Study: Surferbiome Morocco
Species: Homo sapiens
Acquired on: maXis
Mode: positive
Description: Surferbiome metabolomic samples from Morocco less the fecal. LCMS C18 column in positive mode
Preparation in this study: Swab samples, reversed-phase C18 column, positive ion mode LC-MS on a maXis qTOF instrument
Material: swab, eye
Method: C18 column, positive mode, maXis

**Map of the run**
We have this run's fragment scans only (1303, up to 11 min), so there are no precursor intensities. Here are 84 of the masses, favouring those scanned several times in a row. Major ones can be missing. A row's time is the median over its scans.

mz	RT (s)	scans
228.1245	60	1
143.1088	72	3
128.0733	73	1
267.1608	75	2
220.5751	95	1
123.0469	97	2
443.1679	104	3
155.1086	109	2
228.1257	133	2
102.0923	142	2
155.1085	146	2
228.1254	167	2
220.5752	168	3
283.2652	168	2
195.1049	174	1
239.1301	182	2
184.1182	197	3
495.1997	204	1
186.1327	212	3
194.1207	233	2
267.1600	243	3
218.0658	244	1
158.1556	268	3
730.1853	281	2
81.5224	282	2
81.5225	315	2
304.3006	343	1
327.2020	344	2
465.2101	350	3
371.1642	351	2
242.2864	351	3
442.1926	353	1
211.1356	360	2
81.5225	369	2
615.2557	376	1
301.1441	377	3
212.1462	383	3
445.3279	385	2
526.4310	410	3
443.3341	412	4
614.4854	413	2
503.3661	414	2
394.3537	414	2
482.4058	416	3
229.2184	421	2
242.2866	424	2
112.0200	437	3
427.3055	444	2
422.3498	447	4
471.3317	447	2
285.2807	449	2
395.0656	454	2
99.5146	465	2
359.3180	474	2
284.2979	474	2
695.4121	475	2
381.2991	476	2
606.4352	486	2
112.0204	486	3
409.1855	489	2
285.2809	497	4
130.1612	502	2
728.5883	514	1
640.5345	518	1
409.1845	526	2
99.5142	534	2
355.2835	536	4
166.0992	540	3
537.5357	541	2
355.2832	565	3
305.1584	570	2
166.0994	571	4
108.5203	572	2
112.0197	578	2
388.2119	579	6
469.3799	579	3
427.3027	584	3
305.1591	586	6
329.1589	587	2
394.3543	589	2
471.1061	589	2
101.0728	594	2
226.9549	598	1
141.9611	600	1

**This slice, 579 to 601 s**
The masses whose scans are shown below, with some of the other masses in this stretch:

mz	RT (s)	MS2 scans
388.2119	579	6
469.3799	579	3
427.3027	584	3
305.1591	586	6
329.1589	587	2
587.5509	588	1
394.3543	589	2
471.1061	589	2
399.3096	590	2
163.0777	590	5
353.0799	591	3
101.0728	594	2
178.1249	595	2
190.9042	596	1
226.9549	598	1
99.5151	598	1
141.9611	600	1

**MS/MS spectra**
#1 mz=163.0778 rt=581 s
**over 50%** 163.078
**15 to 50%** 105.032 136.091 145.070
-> Tentative composition C10H11O2+. May be an in-source fragment.

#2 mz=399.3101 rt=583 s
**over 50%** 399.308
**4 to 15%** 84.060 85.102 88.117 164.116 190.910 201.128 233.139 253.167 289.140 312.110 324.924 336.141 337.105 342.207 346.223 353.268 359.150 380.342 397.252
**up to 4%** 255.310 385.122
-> Mass differences fit C2H6O to 353.268. By mass alone: 85.102 C6H13+. No confident formula. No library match.

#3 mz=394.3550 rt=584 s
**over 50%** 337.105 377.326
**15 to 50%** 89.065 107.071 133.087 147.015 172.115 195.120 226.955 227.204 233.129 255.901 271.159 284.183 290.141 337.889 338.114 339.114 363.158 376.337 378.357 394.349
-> Tentative composition C21H48NO5+. This spectrum alone may not be enough to confirm it. Some main peaks are unassigned, so the spectrum may be mixed.

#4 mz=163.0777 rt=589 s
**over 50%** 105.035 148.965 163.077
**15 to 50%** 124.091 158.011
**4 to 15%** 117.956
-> Tentative composition C10H11O2+. May be an in-source fragment.

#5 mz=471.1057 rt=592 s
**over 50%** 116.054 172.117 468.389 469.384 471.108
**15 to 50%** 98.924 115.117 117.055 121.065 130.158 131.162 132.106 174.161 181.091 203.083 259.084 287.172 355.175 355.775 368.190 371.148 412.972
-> By mass alone: 174.161 C8H20N3O+, 117.055 C5H9O3+. No confident formula. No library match.

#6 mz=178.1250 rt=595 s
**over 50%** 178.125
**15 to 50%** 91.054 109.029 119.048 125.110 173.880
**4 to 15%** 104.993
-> Composition C11H16NO+; not identified further. This scan alone may not settle the call.

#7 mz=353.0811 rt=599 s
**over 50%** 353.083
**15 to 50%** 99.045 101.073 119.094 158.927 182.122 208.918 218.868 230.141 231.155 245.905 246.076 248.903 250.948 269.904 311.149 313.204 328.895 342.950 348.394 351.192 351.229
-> Tentative composition C18H18KO5+. This ion alone may not settle the call. Some main peaks are unassigned, so the spectrum may be mixed.

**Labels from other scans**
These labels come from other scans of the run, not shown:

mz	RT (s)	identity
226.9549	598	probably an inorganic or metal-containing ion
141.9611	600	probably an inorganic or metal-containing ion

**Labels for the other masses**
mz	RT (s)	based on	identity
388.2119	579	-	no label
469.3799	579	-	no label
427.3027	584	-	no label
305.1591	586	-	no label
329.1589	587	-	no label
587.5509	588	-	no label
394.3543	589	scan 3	tentatively C21H48NO5+ (the spectrum may be mixed)
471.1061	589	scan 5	no label
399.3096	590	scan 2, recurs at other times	no label (perhaps background, or a peak's tail)
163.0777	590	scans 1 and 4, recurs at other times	tentatively C10H11O2+ (perhaps background, or a peak's tail)
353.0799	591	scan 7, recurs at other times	tentatively C18H18KO5+ (the spectrum may be mixed) (perhaps background, or a peak's tail)
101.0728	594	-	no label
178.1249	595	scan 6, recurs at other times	probably C11H16NO+ (perhaps background, or a peak's tail)
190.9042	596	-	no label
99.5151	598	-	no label